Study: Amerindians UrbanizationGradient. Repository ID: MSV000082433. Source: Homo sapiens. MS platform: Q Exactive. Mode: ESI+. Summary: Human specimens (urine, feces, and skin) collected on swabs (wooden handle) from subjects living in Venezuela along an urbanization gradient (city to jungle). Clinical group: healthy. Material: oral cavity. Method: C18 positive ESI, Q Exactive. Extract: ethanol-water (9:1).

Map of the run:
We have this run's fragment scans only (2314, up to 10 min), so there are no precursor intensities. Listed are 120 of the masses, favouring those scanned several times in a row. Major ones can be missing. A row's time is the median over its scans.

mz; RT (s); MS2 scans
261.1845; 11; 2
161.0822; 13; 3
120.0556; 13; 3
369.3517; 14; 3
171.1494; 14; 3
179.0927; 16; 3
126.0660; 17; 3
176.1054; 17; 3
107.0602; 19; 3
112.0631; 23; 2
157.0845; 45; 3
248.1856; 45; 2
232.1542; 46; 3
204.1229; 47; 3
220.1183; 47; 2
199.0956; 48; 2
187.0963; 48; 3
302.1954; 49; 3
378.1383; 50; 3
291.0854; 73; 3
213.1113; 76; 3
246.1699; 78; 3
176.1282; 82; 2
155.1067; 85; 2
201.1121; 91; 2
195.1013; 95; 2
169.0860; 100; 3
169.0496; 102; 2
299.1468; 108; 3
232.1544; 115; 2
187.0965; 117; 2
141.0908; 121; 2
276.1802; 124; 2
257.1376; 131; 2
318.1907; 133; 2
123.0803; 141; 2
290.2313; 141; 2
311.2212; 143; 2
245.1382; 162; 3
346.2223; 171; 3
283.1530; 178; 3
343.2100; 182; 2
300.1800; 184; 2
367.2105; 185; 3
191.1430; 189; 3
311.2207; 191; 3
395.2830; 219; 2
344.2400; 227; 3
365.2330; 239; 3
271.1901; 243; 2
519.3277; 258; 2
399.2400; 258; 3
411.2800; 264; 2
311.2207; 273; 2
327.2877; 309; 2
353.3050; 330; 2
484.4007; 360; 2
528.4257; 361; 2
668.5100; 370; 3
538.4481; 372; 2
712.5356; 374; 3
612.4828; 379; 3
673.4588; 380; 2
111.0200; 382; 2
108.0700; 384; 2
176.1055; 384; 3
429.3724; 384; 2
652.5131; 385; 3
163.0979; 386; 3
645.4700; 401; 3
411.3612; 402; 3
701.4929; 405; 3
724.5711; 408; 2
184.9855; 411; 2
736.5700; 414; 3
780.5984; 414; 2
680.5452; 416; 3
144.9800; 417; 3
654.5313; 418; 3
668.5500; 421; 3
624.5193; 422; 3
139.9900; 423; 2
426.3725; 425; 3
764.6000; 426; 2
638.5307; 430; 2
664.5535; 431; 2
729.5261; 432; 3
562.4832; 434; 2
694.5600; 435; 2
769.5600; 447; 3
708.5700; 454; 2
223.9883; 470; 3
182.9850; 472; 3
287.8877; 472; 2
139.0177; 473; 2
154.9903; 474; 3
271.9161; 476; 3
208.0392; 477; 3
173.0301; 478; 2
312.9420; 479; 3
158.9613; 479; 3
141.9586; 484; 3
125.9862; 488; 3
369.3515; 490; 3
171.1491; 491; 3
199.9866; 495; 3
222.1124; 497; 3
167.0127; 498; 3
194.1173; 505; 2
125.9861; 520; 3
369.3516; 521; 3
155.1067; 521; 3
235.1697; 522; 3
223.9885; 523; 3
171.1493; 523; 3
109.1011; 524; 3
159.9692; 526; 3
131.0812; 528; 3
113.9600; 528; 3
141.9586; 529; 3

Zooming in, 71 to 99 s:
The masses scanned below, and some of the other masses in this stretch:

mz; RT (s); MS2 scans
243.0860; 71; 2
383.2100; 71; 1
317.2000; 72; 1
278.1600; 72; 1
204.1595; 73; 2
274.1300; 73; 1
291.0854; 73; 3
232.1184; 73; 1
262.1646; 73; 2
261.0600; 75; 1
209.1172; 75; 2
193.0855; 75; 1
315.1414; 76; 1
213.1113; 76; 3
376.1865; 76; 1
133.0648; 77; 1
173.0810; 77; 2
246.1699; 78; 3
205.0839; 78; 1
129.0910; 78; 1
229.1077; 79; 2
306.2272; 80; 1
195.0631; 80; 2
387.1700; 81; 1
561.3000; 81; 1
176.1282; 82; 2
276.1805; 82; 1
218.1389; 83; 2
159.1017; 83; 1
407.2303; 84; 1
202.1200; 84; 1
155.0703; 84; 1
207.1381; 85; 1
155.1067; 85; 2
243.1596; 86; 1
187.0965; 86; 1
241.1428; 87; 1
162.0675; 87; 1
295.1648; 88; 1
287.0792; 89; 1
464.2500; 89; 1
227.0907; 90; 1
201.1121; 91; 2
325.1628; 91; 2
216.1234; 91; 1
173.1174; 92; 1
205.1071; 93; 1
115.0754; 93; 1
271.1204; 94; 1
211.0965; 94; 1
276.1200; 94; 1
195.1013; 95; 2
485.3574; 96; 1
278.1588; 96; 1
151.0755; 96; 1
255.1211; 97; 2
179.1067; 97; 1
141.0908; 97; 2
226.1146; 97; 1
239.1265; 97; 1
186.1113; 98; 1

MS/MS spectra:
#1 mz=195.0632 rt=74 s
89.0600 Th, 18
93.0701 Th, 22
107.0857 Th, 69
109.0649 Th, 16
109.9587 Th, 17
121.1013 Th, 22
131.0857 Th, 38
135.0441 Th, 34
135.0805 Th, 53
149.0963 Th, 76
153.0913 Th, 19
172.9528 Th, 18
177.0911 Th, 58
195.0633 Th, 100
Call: Tentative composition C8H12NaO4+.

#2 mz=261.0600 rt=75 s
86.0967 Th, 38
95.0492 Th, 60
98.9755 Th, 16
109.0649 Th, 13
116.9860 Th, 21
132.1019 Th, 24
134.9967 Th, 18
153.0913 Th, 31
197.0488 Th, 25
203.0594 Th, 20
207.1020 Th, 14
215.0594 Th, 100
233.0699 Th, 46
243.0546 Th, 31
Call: Small ions: 109.0649 C7H9O+, 95.0492 C6H7O+.

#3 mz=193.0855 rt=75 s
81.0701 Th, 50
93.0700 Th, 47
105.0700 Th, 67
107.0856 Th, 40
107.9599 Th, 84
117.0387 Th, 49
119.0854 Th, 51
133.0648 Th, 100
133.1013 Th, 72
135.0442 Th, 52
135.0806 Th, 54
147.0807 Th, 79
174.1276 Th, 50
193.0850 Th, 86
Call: Ion formula C11H13O3+; adduct and structure open. A better scan would help confirm this. Estimated probability 0.97.
Peak assignments: 81.0701 C6H9+; 93.0700 C7H9+; 105.0700 C8H9+ loss of C3H4O3; 107.0856 C8H11+ loss of C3H2O3; 119.0854 C9H11+ loss of C2H2O3; 133.0648 C9H9O+ loss of C2H4O2; 135.0442 C8H7O2+ loss of C3H6O; 147.0807 C10H11O+ loss of CH2O2; 193.0850 precursor

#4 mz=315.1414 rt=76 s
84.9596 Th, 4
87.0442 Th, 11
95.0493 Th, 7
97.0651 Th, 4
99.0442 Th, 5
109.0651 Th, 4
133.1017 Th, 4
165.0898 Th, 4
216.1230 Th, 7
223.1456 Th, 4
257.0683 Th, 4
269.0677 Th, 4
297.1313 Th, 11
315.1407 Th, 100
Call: Neutral losses: H2O to 297.1313. Small ions: 109.0651 C7H9O+, 99.0442 C5H7O2+, 97.0651 C6H9O+, 95.0493 C6H7O+, 87.0442 C4H7O2+. Candidate ion formulas, none certain: C19H23O2S+ 0.32.

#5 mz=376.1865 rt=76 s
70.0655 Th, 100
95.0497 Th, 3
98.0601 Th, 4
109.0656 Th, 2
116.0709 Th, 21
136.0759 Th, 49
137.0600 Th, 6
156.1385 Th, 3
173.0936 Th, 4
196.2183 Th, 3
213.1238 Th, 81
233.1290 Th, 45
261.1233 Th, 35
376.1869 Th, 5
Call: [M+H]+ of C19H25N3O5; probably Tyr-Pro-Pro, NC(Cc1ccc(O)cc1)C(=O)N1CCCC1C(=O)N1CCCC1C(=O)O or a near isomer. Estimated probability 0.75. Likely class: Polypeptides.
Peak assignments: 70.0655 C4H8N+; 116.0709 C5H10NO2+; 136.0759 C8H10NO+; 137.0600 C8H9O2+; 213.1238 C10H17N2O3+; 233.1290 C13H17N2O2+; 261.1233 C14H17N2O3+; 376.1869 precursor

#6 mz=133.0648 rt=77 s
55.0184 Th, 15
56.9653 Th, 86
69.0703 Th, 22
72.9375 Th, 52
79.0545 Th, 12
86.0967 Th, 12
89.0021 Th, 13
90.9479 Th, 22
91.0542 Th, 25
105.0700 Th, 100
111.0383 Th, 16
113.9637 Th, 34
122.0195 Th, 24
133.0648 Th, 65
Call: Neutral losses: CO to 105.0700, C2H2O to 91.0542, C6H6 to 55.0184. Small ions: 105.0700 C8H9+, 91.0542 C7H7+, 86.0967 C5H12N+, 79.0545 C6H7+, 69.0703 C5H9+, 55.0184 C3H3O+.

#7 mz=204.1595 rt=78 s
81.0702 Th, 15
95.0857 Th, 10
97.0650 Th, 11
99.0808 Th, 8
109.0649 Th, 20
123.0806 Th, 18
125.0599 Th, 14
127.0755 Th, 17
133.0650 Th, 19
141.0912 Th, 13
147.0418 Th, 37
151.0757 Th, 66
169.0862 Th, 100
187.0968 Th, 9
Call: Likely formula C10H18O3 ([M+NH4]+, ion C10H22NO3+). Much of the strong signal is not assigned to this ion.

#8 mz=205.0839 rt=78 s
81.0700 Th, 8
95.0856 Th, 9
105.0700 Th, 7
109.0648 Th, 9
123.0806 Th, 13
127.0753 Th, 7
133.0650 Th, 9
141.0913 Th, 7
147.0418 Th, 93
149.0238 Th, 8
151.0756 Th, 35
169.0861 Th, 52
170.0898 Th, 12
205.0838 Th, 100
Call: Likely formula C10H14O3 ([M+Na]+, ion C10H14NaO3+). Estimated probability 0.75.
Peak assignments: 81.0700 C6H9+; 95.0856 C7H11+; 105.0700 C8H9+; 109.0648 C7H9O+ loss of C3H5NaO2; 127.0753 C7H11O2+ loss of C3H3NaO; 133.0650 C9H9O+; 141.0913 C8H13O2+ loss of C2HNaO; 147.0418 C7H8NaO2+ loss of C3H6O; 151.0756 C9H11O2+ loss of CH3NaO; 169.0861 C9H13O3+ loss of CHNa; 205.0838 precursor

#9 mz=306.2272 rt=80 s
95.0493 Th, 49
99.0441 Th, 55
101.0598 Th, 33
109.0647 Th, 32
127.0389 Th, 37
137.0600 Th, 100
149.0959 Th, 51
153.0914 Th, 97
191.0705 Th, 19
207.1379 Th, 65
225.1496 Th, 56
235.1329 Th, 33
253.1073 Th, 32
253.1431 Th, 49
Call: Tentative composition C15H32NO5+. A better scan would help confirm this. Estimated probability 0.72.
Peak assignments: 95.0493 C6H7O+; 99.0441 C5H7O2+; 101.0598 C5H9O2+; 109.0647 C7H9O+; 127.0389 C6H7O3+; 137.0600 C8H9O2+; 207.1379 C13H19O2+; 225.1496 C13H21O3+

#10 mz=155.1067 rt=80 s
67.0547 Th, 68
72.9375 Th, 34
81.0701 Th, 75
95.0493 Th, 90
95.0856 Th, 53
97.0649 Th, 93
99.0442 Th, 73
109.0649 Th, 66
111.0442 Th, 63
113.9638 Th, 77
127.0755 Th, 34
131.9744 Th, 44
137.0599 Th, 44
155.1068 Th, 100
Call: Likely formula C9H14O2 ([M+H]+, ion C9H15O2+). Estimated probability 0.90.
Peak assignments: 67.0547 C5H7+ loss of C4H8O2; 81.0701 C6H9+ loss of C3H6O2; 95.0493 C6H7O+ loss of C3H8O; 95.0856 C7H11+ loss of C2H4O2; 97.0649 C6H9O+ loss of C3H6O; 99.0442 C5H7O2+ loss of C4H8; 109.0649 C7H9O+ loss of C2H6O; 111.0442 C6H7O2+ loss of C3H8; 127.0755 C7H11O2+ loss of C2H4; 155.1068 precursor

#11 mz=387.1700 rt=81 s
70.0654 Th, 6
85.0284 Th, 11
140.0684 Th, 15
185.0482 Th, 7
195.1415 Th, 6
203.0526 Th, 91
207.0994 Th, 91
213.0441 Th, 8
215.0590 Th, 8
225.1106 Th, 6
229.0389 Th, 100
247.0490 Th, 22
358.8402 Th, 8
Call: Small ions: 85.0284 C4H5O2+, 70.0654 C4H8N+.

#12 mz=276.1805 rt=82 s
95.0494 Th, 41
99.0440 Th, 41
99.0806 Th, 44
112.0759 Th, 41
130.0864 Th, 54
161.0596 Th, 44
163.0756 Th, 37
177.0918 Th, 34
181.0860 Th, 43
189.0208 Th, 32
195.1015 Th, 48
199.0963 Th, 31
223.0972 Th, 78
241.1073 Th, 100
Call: Likely formula C13H25NO5 ([M+H]+, ion C13H26NO5+). A better scan would help confirm this. Estimated probability 0.74.
Peak assignments: 95.0494 C6H7O+; 99.0440 C5H7O2+; 99.0806 C6H11O+; 112.0759 C6H10NO+; 130.0864 C6H12NO2+; 163.0756 C10H11O2+; 177.0918 C11H13O2+; 181.0860 C10H13O3+; 195.1015 C11H15O3+; 199.0963 C10H15O4+

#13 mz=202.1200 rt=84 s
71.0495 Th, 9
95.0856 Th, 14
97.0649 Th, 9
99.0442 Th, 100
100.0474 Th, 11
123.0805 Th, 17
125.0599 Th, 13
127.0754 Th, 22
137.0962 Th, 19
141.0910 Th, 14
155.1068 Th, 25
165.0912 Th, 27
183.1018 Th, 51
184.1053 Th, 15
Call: Small ions: 155.1068 C9H15O2+, 137.0962 C9H13O+, 127.0754 C7H11O2+, 125.0599 C7H9O2+, 99.0442 C5H7O2+, 97.0649 C6H9O+, 95.0856 C7H11+, 71.0495 C4H7O+.

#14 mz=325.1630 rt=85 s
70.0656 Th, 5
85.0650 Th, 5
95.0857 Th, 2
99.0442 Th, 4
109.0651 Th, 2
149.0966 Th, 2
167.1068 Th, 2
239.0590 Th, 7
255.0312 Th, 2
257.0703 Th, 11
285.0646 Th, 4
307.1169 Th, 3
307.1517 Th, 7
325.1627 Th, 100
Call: Neutral losses: H2O to 307.1517. Small ions: 109.0651 C7H9O+, 99.0442 C5H7O2+, 95.0857 C7H11+, 85.0650 C5H9O+, 70.0656 C4H8N+.

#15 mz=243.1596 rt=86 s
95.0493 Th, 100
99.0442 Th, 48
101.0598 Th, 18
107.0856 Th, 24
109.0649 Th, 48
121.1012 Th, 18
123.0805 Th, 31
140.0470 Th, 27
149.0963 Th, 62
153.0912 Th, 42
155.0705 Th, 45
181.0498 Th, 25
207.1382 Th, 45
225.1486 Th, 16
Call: Likely formula C13H22O4 ([M+H]+, ion C13H23O4+). Estimated probability 0.89.
Peak assignments: 95.0493 C6H7O+; 99.0442 C5H7O2+; 101.0598 C5H9O2+; 107.0856 C8H11+; 109.0649 C7H9O+; 140.0470 C7H8O3+•; 155.0705 C8H11O3+ loss of C5H12O; 207.1382 C13H19O2+ loss of 2 H2O; 225.1486 C13H21O3+ loss of H2O

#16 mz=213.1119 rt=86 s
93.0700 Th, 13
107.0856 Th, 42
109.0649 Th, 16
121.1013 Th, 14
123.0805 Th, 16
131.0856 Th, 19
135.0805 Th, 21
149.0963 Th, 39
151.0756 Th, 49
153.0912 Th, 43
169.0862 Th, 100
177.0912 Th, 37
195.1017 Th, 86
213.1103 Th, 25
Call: Ion formula C11H17O4+; adduct and structure open. A better scan would help confirm this. Estimated probability 0.97.
Peak assignments: 93.0700 C7H9+; 107.0856 C8H11+; 109.0649 C7H9O+; 131.0856 C10H11+; 151.0756 C9H11O2+ loss of C2H6O2; 169.0862 C9H13O3+ loss of C2H4O; 177.0912 C11H13O2+ loss of 2 H2O; 195.1017 C11H15O3+ loss of H2O; 213.1103 precursor

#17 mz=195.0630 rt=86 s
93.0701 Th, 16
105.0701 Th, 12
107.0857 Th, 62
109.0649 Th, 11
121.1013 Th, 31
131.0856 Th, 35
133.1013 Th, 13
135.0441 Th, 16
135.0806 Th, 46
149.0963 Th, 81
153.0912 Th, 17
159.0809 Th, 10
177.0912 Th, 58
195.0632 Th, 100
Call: Tentative composition C8H12NaO4+.

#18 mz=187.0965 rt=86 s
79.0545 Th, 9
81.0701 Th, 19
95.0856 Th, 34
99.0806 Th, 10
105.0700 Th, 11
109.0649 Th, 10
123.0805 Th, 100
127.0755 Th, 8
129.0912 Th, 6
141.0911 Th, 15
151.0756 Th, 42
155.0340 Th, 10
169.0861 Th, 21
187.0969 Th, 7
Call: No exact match. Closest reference: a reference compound, CC=CC(CC(=O)O)CC(=O)O ([M+H]+ 173.0808), shifted by +14.0157 (+CH2). (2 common, 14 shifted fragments) Likely C9H14O4, observed as [M+H]+. The formula is firmer than the structure.
Peak assignments: 79.0545 C6H7+; 81.0701 C6H9+; 95.0856 C7H11+ loss of C2H4O4; 99.0806 C6H11O+ loss of C3H4O3; 105.0700 C8H9+; 109.0649 C7H9O+ loss of C2H6O3; 127.0755 C7H11O2+ loss of C2H4O2; 141.0911 C8H13O2+ loss of CH2O2; 151.0756 C9H11O2+ loss of 2 H2O; 169.0861 C9H13O3+ loss of H2O; 187.0969 precursor

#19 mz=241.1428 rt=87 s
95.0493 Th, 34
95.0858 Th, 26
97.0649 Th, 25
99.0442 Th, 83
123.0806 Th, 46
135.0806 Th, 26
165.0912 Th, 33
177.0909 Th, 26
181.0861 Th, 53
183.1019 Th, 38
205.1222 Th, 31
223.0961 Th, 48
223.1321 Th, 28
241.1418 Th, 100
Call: Neutral losses: H2O to 223.1321, 2 H2O to 205.1222, C6H10O4 to 95.0858. Small ions: 99.0442 C5H7O2+, 97.0649 C6H9O+, 95.0858 C7H11+, 95.0493 C6H7O+.

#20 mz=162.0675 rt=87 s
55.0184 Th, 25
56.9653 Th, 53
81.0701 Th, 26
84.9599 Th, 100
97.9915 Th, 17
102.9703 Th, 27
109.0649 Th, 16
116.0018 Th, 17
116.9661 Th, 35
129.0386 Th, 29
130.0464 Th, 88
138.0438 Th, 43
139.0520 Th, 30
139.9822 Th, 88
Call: Small ions: 109.0649 C7H9O+, 81.0701 C6H9+, 55.0184 C3H3O+.

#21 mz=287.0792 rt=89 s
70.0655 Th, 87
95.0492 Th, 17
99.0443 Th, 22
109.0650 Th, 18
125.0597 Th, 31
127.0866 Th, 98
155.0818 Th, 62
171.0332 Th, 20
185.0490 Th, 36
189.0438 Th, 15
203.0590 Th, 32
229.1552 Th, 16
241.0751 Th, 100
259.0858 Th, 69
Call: Neutral losses: CH2O2 to 241.0751. Small ions: 155.0818 C7H11N2O2+, 109.0650 C7H9O+, 99.0443 C5H7O2+, 95.0492 C6H7O+, 70.0655 C4H8N+. Candidate ion formulas, none certain: C12H16ClN2O4+ 0.15.

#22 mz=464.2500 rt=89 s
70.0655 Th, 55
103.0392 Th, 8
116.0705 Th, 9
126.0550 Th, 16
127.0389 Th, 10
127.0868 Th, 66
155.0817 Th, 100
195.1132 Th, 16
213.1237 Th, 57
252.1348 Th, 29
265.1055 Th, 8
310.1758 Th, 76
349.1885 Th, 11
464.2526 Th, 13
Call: [M+H]+ of C22H33N5O6; probably NCC(=O)N1CCCC1C(=O)N1CCCC1C(=O)N1CCCC1C(=O)N1CCCC1C(=O)O or a near isomer. Estimated probability 0.74. Likely class: Polypeptides.
Peak assignments: 70.0655 C4H8N+; 103.0392 C4H7O3+; 116.0705 C5H10NO2+; 126.0550 C6H8NO2+; 127.0389 C6H7O3+; 127.0868 C6H11N2O+; 155.0817 C7H11N2O2+; 195.1132 C10H15N2O2+; 213.1237 C10H17N2O3+; 252.1348 C12H18N3O3+; 310.1758 C15H24N3O4+; 464.2526 precursor

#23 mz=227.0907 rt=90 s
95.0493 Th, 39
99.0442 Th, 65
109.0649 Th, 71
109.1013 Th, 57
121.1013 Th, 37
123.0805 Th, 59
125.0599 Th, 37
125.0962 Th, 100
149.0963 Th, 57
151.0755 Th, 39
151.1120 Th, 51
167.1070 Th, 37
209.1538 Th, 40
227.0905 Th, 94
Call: Likely formula C11H14O5 ([M+H]+, ion C11H15O5+). A better scan would help confirm this. Estimated probability 0.92.
Peak assignments: 95.0493 C6H7O+; 99.0442 C5H7O2+; 109.0649 C7H9O+; 109.1013 C8H13+; 125.0599 C7H9O2+; 151.0755 C9H11O2+ loss of C2H4O3; 227.0905 precursor
Candidates for C11H14O5 [M+H]+, with the chance of each: 0.22 COc1cc(C(=O)CCO)cc(OC)c1O; 0.20 3-hydroxy-1-(2-hydroxy-4,5-dimethoxyphenyl)propan-1-one, COc1cc(O)c(C(=O)CCO)cc1OC; 0.05 3-hydroxy-1-(2-hydroxy-4,6-dimethoxyphenyl)propan-1-one, COc1cc(O)c(C(=O)CCO)c(OC)c1; 0.03 3-hydroxy-1-(3-hydroxy-4,5-dimethoxyphenyl)propan-1-one, COc1cc(C(=O)CCO)cc(O)c1OC; 0.50 not listed

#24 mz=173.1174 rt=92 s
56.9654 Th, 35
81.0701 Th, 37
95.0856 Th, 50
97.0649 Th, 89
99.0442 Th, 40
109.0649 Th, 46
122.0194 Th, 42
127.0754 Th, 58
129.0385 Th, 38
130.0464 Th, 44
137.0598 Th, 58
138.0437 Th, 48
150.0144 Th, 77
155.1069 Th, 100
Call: Likely formula C9H16O3 ([M+H]+, ion C9H17O3+). Estimated probability 0.85.
Peak assignments: 81.0701 C6H9+ loss of C3H8O3; 95.0856 C7H11+ loss of C2H6O3; 97.0649 C6H9O+ loss of C3H8O2; 99.0442 C5H7O2+ loss of C4H10O; 109.0649 C7H9O+; 127.0754 C7H11O2+ loss of C2H6O; 155.1069 C9H15O2+ loss of H2O

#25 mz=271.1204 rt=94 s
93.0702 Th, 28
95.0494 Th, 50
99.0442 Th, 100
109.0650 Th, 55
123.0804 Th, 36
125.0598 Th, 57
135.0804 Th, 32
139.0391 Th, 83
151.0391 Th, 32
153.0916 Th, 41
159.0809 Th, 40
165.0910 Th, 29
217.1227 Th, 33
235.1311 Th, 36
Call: Small ions: 125.0598 C7H9O2+, 109.0650 C7H9O+, 99.0442 C5H7O2+, 95.0494 C6H7O+, 93.0702 C7H9+. Candidate ion formulas, none certain: C13H20ClN2O2+ 0.21.

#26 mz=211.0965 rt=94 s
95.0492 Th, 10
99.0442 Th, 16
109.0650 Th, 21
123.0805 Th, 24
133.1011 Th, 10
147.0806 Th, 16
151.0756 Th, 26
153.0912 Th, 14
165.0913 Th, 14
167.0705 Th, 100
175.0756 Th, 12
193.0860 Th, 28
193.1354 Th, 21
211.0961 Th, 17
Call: Ion formula C11H15O4+; adduct and structure open. A better scan would help confirm this. Estimated probability 0.92.
Peak assignments: 95.0492 C6H7O+; 99.0442 C5H7O2+; 109.0650 C7H9O+; 147.0806 C10H11O+ loss of CH2O2 + H2O; 151.0756 C9H11O2+ loss of C2H4O2; 165.0913 C10H13O2+ loss of CH2O2; 167.0705 C9H11O3+ loss of C2H4O; 175.0756 C11H11O2+ loss of 2 H2O; 193.0860 C11H13O3+ loss of H2O; 211.0961 precursor

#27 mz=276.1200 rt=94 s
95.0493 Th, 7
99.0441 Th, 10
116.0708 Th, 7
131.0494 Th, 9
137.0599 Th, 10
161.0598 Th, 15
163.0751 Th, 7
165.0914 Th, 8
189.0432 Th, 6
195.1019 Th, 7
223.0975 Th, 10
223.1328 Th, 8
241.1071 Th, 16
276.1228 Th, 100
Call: Small ions: 116.0708 C5H10NO2+, 99.0441 C5H7O2+, 95.0493 C6H7O+.

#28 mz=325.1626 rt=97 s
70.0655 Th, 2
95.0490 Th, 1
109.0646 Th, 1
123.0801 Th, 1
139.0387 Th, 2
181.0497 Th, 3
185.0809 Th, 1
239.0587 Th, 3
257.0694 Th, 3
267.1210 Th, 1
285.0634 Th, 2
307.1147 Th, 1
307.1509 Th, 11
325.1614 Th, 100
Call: Small ions: 70.0655 C4H8N+.

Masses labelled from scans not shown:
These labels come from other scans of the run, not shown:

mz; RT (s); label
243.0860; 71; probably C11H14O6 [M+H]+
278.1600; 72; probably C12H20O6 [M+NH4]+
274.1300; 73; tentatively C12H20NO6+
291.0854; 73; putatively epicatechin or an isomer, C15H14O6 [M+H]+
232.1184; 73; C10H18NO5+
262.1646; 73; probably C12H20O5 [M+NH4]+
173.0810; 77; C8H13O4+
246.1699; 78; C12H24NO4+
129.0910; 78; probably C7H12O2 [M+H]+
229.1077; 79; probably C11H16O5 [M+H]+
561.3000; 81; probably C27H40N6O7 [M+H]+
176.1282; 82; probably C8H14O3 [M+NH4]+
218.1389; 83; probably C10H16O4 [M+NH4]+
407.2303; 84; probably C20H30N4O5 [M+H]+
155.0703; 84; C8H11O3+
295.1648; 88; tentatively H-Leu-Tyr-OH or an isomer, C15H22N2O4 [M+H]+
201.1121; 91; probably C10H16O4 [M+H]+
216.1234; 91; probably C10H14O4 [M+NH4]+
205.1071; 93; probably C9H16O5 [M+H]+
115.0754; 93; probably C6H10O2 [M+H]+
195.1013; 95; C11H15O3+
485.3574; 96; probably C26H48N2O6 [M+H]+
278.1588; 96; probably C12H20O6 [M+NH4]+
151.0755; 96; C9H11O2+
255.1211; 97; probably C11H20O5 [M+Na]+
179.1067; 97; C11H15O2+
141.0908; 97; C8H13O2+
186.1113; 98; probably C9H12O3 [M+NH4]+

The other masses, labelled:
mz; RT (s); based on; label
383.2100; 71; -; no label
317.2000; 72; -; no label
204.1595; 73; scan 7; probably C10H18O3 [M+NH4]+ (the spectrum may be mixed)
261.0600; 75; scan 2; no label
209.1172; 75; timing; probably [M+H-2H2O]+ of the molecule that gives 262.1646 (C12H20O5)
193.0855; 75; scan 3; probably C11H13O3+
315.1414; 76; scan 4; no label
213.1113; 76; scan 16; probably C11H17O4+
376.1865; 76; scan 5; likely Tyr-Pro-Pro or an isomer, C19H25N3O5 [M+H]+
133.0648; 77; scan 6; no label
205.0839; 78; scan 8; probably C10H14O3 [M+Na]+
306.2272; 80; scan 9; tentatively C15H32NO5+
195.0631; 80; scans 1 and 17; tentatively C8H12NaO4+
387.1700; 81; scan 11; no label
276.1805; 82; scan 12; probably C13H25NO5 [M+H]+
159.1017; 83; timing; probably [M+H]+ of the molecule that gives 176.1282 (C8H14O3)
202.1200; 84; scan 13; no label
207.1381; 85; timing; probably [M+H-2H2O]+ of the molecule that gives 243.1596 (C13H22O4)
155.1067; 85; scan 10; probably C9H14O2 [M+H]+
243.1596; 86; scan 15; probably C13H22O4 [M+H]+
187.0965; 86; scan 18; probably C9H14O4 [M+H]+
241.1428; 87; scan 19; no label
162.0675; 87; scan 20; no label
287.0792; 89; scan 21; no label
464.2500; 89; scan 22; likely NCC(=O)N1CCCC1C(=O)N1CCCC1C(=O)N1CCCC1C(=O)N1CCCC1C(=O)O or an isomer, C22H33N5O6 [M+H]+
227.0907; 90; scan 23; probably C11H14O5 [M+H]+
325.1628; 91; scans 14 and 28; no label
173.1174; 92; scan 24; probably C9H16O3 [M+H]+
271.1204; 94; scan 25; no label
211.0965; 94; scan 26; probably C11H15O4+
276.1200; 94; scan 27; no label
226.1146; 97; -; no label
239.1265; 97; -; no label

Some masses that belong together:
- At 73 s, 2 masses probably come from one molecule, C12H20O5: 262.1646 [M+NH4]+ and 209.1172 [M+H-2H2O]+.
- At 82 s, 2 masses probably come from one molecule, C8H14O3: 176.1282 [M+NH4]+ and 159.1017 [M+H]+.
- At 86 s, 2 masses probably come from one molecule, C13H22O4: 243.1596 [M+H]+ and 207.1381 [M+H-2H2O]+.